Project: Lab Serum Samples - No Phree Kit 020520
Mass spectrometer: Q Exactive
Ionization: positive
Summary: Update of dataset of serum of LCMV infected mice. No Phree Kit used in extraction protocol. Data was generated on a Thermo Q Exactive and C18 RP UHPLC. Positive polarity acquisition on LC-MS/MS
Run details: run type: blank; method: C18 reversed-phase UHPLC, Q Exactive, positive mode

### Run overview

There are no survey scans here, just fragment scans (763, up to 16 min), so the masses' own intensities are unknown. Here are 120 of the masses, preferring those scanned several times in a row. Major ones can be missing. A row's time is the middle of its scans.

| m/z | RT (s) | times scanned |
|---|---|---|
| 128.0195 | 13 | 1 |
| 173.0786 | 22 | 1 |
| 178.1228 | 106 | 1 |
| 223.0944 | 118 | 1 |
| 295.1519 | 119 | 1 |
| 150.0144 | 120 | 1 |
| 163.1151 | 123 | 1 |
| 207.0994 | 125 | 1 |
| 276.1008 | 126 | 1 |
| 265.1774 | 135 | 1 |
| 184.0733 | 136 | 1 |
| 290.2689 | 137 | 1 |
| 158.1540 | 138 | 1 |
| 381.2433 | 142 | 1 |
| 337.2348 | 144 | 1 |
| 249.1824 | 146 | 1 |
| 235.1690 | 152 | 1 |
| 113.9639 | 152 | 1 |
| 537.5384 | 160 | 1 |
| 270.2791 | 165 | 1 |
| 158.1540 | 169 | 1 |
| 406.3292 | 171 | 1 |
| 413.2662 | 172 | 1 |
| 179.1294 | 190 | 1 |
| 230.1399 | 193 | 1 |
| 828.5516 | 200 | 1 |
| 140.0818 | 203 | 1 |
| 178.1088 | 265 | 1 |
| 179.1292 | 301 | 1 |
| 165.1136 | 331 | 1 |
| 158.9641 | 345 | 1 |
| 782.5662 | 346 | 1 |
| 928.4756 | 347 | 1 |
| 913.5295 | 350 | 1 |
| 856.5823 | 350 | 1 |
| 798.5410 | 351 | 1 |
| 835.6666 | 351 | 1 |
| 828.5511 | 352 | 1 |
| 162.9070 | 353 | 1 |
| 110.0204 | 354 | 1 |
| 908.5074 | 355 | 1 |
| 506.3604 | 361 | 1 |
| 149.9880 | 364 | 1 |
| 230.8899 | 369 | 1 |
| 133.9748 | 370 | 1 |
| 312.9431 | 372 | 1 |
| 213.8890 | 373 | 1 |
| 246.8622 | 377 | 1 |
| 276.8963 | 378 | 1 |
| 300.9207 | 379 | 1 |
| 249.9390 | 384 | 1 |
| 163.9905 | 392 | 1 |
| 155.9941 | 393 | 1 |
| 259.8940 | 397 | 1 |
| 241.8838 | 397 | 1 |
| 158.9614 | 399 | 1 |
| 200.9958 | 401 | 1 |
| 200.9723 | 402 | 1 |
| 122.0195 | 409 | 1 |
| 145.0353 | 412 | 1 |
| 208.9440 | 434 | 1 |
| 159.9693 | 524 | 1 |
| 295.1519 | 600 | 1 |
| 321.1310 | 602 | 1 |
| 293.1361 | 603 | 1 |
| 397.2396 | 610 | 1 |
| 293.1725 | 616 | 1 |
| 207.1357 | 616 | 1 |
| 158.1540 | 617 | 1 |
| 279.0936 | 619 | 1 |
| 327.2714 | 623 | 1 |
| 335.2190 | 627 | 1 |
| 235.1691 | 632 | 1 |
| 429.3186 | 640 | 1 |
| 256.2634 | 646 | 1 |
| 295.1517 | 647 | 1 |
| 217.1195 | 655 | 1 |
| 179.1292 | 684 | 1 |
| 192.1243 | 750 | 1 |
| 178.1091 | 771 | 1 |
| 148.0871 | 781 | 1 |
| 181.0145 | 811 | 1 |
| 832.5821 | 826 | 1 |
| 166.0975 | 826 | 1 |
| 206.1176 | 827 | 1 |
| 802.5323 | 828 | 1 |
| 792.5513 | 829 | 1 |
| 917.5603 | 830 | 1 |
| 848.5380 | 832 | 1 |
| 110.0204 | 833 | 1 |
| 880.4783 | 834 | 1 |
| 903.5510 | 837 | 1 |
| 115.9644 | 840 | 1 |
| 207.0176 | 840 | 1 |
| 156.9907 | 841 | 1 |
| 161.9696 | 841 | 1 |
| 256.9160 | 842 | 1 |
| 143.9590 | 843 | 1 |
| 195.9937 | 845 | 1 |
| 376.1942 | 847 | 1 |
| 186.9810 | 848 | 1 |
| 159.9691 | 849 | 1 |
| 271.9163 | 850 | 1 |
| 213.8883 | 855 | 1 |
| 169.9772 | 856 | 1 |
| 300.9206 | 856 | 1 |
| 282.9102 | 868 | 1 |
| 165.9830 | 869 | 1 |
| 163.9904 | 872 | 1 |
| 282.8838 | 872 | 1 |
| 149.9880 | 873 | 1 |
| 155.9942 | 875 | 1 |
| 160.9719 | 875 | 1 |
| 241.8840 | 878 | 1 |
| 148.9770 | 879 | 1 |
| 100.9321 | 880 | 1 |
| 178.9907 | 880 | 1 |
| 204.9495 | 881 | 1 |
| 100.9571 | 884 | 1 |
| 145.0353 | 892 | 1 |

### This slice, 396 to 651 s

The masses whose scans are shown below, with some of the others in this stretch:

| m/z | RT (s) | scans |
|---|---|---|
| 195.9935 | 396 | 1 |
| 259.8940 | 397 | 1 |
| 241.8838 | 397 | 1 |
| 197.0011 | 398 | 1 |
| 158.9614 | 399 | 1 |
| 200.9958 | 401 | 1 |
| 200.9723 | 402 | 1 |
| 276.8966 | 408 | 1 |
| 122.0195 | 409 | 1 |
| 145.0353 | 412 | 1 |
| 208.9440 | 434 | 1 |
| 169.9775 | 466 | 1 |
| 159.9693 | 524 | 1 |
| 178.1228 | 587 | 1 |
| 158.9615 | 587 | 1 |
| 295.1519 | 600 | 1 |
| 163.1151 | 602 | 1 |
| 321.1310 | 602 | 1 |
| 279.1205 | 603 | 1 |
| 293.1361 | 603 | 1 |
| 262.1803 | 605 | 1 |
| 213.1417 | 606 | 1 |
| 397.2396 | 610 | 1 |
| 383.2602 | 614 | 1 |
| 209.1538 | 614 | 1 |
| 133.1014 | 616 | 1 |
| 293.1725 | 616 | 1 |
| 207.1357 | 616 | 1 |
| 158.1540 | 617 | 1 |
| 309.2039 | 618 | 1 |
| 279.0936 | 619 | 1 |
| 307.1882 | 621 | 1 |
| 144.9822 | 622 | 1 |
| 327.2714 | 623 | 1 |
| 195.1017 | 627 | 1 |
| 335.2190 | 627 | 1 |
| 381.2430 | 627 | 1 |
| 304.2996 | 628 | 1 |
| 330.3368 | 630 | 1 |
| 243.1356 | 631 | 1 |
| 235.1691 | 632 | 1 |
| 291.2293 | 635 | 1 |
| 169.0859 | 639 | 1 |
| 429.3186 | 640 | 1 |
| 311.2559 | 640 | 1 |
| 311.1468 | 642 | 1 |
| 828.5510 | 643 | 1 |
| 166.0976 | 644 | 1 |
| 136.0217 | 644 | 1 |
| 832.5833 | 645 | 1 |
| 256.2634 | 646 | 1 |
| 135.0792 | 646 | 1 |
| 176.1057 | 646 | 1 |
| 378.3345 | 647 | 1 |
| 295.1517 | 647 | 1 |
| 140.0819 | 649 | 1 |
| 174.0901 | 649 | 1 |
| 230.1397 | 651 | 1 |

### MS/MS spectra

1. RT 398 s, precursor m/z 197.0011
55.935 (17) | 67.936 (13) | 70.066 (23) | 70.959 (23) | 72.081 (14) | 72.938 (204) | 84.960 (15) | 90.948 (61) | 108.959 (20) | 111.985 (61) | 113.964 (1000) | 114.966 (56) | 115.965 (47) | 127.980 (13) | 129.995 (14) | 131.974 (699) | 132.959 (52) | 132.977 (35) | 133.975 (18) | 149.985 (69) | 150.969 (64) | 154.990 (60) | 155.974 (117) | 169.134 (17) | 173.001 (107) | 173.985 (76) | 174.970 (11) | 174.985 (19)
Likely inorganic or metal-containing ion.

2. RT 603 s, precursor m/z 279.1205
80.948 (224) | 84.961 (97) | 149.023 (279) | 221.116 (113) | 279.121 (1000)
Best ion formula, uncertain: C13H20NaO5+.
Assigned peaks:
  149.023 C8H5O3+
  221.116 C11H18NaO3+ (loss of C2H2O2)
  279.121 C13H20NaO5+ (precursor)

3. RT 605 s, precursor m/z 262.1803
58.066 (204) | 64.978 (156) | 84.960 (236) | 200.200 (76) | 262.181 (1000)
Best ion formula, uncertain: C16H24NO2+.

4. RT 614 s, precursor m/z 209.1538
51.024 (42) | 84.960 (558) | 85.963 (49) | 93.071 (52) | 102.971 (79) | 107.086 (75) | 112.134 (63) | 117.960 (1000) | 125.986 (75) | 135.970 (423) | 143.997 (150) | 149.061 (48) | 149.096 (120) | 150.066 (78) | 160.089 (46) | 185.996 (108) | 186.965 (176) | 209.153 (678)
Best ion formula, uncertain: C13H21O2+. Another ion of the same compound would help confirm this. Much of the strong signal is not assigned to this ion.

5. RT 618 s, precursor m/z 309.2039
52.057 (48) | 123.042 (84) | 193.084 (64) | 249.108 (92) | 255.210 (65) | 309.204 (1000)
Best ion formula, uncertain: C16H30NaO4+.

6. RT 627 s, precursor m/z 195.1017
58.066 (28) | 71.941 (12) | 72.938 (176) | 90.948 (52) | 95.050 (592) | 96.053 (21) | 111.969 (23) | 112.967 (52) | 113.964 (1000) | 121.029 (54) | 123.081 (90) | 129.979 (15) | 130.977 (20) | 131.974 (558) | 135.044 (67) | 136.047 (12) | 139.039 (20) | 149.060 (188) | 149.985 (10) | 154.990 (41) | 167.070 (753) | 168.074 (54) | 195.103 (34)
Best ion formula, uncertain: C11H15O3+. Much of the strong signal is not assigned to this ion.

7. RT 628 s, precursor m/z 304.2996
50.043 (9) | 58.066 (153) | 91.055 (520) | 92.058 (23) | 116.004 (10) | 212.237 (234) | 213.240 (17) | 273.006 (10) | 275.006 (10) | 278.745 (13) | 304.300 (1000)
[M]+ of C21H38N; a weak lead is Benzododecinium, CCCCCCCCCCCC[N+](C)(C)Cc1ccccc1 or something close to it.
Assigned peaks:
  58.066 C3H8N+
  91.055 C7H7+
  212.237 C14H30N+ (loss of C7H8)
  304.300 C21H38N+ (precursor)

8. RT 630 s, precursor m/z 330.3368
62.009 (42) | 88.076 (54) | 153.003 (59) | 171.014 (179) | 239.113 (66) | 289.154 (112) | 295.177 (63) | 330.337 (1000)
Best ion formula, uncertain: C20H44NO2+.

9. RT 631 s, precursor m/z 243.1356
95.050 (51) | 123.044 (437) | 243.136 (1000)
Best ion formula, uncertain: C14H20NaO2+. A better scan would help confirm this.
Assigned peaks:
  95.050 C6H7O+
  123.044 C7H7O2+
  243.136 C14H20NaO2+ (precursor)
Chance of each structure for C14H20O2 [M+Na]+:
  3-Phenylpropyl isovalerate, CC(C)CC(=O)OCCCc1ccccc1: 0.18
  not listed: 0.82

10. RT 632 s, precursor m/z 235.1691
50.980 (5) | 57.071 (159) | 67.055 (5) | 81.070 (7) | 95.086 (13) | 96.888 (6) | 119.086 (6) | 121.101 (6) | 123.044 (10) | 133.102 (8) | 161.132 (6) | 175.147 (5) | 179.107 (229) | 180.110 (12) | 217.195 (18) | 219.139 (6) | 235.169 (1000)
[M+H]+ of C15H22O2; best candidate, uncertain: 3,5-Ditert-butyl-4-hydroxybenzaldehyde, CC(C)(C)c1cc(C=O)cc(C(C)(C)C)c1O.
Assigned peaks:
  57.071 C4H9+
  95.086 C7H11+
  123.044 C7H7O2+
  179.107 C11H15O2+ (loss of C4H8)
  235.169 C15H23O2+ (precursor)
Chance of each structure for C15H22O2 [M+H]+:
  3,5-Ditert-butyl-4-hydroxybenzaldehyde, CC(C)(C)c1cc(C=O)cc(C(C)(C)C)c1O: 0.50
  3,5-Di-tert-butylsalicylaldehyde, CC(C)(C)c1cc(C=O)c(O)c(C(C)(C)C)c1: 0.06
  not listed: 0.44

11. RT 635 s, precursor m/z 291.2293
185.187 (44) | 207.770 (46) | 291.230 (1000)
Composition C17H32NaO2+; not identified further. Another ion of the same compound would help confirm this.

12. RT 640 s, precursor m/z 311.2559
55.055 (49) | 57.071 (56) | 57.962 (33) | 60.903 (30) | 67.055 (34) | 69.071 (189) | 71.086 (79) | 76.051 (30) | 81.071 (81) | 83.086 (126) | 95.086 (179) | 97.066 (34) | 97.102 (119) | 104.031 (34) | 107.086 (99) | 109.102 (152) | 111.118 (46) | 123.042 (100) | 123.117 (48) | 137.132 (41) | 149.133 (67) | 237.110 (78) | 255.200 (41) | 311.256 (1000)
Small ions: 111.118 C8H15+, 109.102 C8H13+, 107.086 C8H11+, 97.102 C7H13+, 97.066 C6H9O+, 95.086 C7H11+, 83.086 C6H11+, 81.071 C6H9+, 71.086 C5H11+, 69.071 C5H9+, 67.055 C5H7+.

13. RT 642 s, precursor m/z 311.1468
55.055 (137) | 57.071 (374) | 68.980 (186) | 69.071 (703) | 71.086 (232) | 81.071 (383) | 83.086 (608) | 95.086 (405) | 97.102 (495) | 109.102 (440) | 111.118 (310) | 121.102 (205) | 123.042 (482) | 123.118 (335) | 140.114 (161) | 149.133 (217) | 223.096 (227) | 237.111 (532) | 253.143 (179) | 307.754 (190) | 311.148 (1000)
Ion C14H24NaO6+, likely [M+Na]+ of C14H24O6; structure open.
Assigned peaks:
  55.055 C4H7+
  57.071 C4H9+
  69.071 C5H9+
  71.086 C5H11+
  81.071 C6H9+
  83.086 C6H11+
  95.086 C7H11+
  97.102 C7H13+
  109.102 C8H13+
  111.118 C8H15+
  121.102 C9H13+
  123.042 C5H8NaO2+
  123.118 C9H15+
  149.133 C11H17+
  237.111 C11H18NaO4+ (loss of C3H6O2)
  253.143 C12H22NaO4+ (loss of C2H2O2)
  311.148 C14H24NaO6+ (precursor)

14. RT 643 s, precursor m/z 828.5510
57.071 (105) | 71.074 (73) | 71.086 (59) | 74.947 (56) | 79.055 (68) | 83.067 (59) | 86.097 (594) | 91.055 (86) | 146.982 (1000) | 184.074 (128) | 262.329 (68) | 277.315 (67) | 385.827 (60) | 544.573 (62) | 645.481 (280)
Likely the lipid PC 38:6 (C46H80NO8P, [M+Na]+).
Assigned peaks:
  57.071 C4H9+
  71.086 C5H11+
  79.055 C6H7+
  86.097 C5H12N+
  91.055 C7H7+
  146.982 C2H5NaO4P+

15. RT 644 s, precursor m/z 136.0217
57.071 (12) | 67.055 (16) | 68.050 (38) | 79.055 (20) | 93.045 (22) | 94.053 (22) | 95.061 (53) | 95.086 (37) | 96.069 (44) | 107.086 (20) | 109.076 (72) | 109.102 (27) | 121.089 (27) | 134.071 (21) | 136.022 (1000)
No confident match or formula.

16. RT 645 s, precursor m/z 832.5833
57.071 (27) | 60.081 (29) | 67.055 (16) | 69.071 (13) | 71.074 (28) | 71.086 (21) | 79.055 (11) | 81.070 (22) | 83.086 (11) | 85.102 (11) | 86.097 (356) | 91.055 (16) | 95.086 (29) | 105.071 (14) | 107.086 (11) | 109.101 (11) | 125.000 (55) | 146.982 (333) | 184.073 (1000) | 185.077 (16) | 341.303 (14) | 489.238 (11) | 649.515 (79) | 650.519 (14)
Best ion formula, uncertain: C46H84NNaO8P+. Class: Glycerophospholipids.
Assigned peaks:
  86.097 C5H12N+
  146.982 C2H5NaO4P+

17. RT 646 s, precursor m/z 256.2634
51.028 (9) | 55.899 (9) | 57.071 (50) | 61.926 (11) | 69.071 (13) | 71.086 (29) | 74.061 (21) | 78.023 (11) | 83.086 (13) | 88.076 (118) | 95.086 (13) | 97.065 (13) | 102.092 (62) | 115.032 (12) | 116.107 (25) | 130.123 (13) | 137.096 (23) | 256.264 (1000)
[M+H]+ of C16H33NO; probably Palmitamide, CCCCCCCCCCCCCCCC(N)=O or a near isomer. Class: Fatty Acyls.
Assigned peaks:
  57.071 C4H9+
  69.071 C5H9+
  71.086 C5H11+
  74.061 C3H8NO+
  83.086 C6H11+
  88.076 C4H10NO+
  95.086 C7H11+
  97.065 C6H9O+
  102.092 C5H12NO+
  116.107 C6H14NO+
  130.123 C7H16NO+
  256.264 C16H34NO+ (precursor)
Chance of each structure for C16H33NO [M+H]+:
  Palmitamide, CCCCCCCCCCCCCCCC(N)=O: 0.46
  not listed: 0.54

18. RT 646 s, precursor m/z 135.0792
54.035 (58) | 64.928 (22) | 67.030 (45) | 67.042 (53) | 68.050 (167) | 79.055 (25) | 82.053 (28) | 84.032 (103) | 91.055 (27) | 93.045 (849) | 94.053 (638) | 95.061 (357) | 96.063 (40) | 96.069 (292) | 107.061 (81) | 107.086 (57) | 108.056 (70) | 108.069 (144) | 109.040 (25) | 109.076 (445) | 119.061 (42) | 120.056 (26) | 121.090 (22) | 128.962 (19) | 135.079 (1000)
Neutral losses: HCN to 108.069. Small ions: 108.056 C5H6N3+, 107.086 C8H11+, 107.061 C6H7N2+, 95.061 C5H7N2+, 93.045 C5H5N2+, 68.050 C4H6N+, 67.030 C3H3N2+.

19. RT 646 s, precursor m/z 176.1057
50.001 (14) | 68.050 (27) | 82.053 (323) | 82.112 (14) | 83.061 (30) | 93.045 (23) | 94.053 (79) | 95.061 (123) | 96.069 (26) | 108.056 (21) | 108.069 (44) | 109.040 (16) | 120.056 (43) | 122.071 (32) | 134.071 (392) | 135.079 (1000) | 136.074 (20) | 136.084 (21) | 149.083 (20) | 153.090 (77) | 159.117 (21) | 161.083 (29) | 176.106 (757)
Small ions: 134.071 C7H8N3+.

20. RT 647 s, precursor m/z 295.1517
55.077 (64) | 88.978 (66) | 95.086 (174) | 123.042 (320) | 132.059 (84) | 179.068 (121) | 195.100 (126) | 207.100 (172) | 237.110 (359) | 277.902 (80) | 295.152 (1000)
Ion C14H24NaO5+, likely [M+Na]+ of C14H24O5; structure open.
Assigned peaks:
  95.086 C7H11+
  123.042 C5H8NaO2+
  179.068 C8H12NaO3+
  195.100 C9H16NaO3+
  207.100 C10H16NaO3+ (loss of C4H8O2)
  295.152 C14H24NaO5+ (precursor)
Chance of each structure for C14H24O5 [M+Na]+:
  CC(CC1COC(C)(C)O1)C1OC(C)(C)OC1C=O: 0.05
  CC=CC1OC(C)(C)OC1C(O)C1COC(C)(C)O1: 0.05
  not listed: 0.90

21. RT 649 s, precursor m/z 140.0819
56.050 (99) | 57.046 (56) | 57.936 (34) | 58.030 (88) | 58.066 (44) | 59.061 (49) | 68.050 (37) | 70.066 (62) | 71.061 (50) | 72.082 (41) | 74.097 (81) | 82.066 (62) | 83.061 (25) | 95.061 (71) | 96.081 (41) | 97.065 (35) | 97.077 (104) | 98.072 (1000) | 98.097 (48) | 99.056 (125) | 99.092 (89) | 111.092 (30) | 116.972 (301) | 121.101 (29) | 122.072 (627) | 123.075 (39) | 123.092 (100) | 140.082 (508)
Ion C6H10N3O+, likely [M+H]+ of C6H9N3O; structure open.
Assigned peaks:
  56.050 C3H6N+ (loss of C3H4N2O)
  57.046 C2H5N2+ (loss of C4H5NO)
  58.030 C2H4NO+ (loss of C4H6N2)
  58.066 C3H8N+ (loss of C3H2N2O)
  59.061 C2H7N2+ (loss of C4H3NO)
  70.066 C4H8N+ (loss of C2H2N2O)
  71.061 C3H7N2+ (loss of C3H3NO)
  72.082 C4H10N+ (loss of C2N2O)
  82.066 C5H8N+ (loss of CH2N2O)
  95.061 C5H7N2+ (loss of CH3NO)
  97.077 C5H9N2+ (loss of HNCO)
  98.072 C4H8N3+ (loss of C2H2O)
  99.056 C4H7N2O+ (loss of C2H3N)
  122.072 C6H8N3+ (loss of H2O)
  140.082 C6H10N3O+ (precursor)

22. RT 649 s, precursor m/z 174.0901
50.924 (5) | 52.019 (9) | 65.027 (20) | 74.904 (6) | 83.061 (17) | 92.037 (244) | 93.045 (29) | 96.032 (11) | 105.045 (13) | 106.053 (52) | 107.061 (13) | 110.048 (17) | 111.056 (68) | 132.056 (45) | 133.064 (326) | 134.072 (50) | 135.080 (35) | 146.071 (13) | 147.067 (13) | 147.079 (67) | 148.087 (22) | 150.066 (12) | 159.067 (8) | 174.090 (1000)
Neutral losses: HCN to 147.079. Small ions: 134.072 C7H8N3+, 132.056 C7H6N3+.

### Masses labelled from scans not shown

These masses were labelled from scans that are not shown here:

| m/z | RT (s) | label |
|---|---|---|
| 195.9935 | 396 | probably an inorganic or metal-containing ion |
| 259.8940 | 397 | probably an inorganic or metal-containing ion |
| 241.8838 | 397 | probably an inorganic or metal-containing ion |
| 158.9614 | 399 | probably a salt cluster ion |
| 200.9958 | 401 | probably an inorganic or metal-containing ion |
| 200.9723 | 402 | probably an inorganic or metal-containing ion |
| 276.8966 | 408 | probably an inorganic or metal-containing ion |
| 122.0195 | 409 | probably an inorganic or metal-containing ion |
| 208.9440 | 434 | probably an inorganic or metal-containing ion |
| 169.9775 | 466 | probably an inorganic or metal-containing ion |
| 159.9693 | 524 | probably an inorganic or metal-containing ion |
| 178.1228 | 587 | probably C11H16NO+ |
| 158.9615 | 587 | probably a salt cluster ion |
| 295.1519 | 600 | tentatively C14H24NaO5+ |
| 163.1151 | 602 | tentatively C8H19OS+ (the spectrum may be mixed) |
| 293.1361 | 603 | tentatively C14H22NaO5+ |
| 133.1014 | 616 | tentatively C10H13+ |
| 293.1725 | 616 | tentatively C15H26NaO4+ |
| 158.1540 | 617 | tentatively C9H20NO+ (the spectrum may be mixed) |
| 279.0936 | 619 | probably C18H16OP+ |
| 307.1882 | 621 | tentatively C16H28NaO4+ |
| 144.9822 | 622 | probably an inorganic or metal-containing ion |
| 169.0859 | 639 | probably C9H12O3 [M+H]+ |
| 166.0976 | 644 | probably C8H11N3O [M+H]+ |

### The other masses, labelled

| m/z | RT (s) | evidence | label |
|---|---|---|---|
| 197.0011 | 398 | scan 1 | probably an inorganic or metal-containing ion |
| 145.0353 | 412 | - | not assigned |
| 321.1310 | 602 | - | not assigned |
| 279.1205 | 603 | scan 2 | tentatively C13H20NaO5+ |
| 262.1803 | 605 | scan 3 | tentatively C16H24NO2+ |
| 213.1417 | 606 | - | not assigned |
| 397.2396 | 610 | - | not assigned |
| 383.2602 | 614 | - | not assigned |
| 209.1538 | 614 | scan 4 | tentatively C13H21O2+ (the spectrum may be mixed) |
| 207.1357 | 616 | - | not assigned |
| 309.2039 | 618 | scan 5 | tentatively C16H30NaO4+ |
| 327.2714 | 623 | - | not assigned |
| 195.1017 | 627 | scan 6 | tentatively C11H15O3+ (the spectrum may be mixed) |
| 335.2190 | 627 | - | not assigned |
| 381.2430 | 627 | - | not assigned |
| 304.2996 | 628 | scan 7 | tentatively Benzododecinium or an isomer, C21H38N [M]+, usually a lab contaminant |
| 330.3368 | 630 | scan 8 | tentatively C20H44NO2+ |
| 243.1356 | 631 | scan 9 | tentatively C14H20NaO2+ |
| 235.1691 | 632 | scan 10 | tentatively 3,5-Ditert-butyl-4-hydroxybenzaldehyde, C15H22O2 [M+H]+, usually a lab contaminant |
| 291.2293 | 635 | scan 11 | probably C17H32NaO2+ |
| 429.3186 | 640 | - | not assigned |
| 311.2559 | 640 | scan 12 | not assigned |
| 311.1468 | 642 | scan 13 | probably C14H24O6 [M+Na]+ |
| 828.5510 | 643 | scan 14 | likely PC 38:6, C46H80NO8P [M+Na]+ |
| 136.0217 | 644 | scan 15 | not assigned |
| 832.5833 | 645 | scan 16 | tentatively C46H84NNaO8P+ |
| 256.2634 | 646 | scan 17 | likely Palmitamide or an isomer, C16H33NO [M+H]+, usually a lab contaminant |
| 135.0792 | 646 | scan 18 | not assigned |
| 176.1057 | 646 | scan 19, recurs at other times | not assigned (perhaps background, or a peak's tail) |
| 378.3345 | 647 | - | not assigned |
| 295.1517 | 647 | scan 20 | probably C14H24O5 [M+Na]+ |
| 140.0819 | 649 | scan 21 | probably C6H9N3O [M+H]+ |
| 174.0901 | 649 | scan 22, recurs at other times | not assigned (perhaps background, or a peak's tail) |
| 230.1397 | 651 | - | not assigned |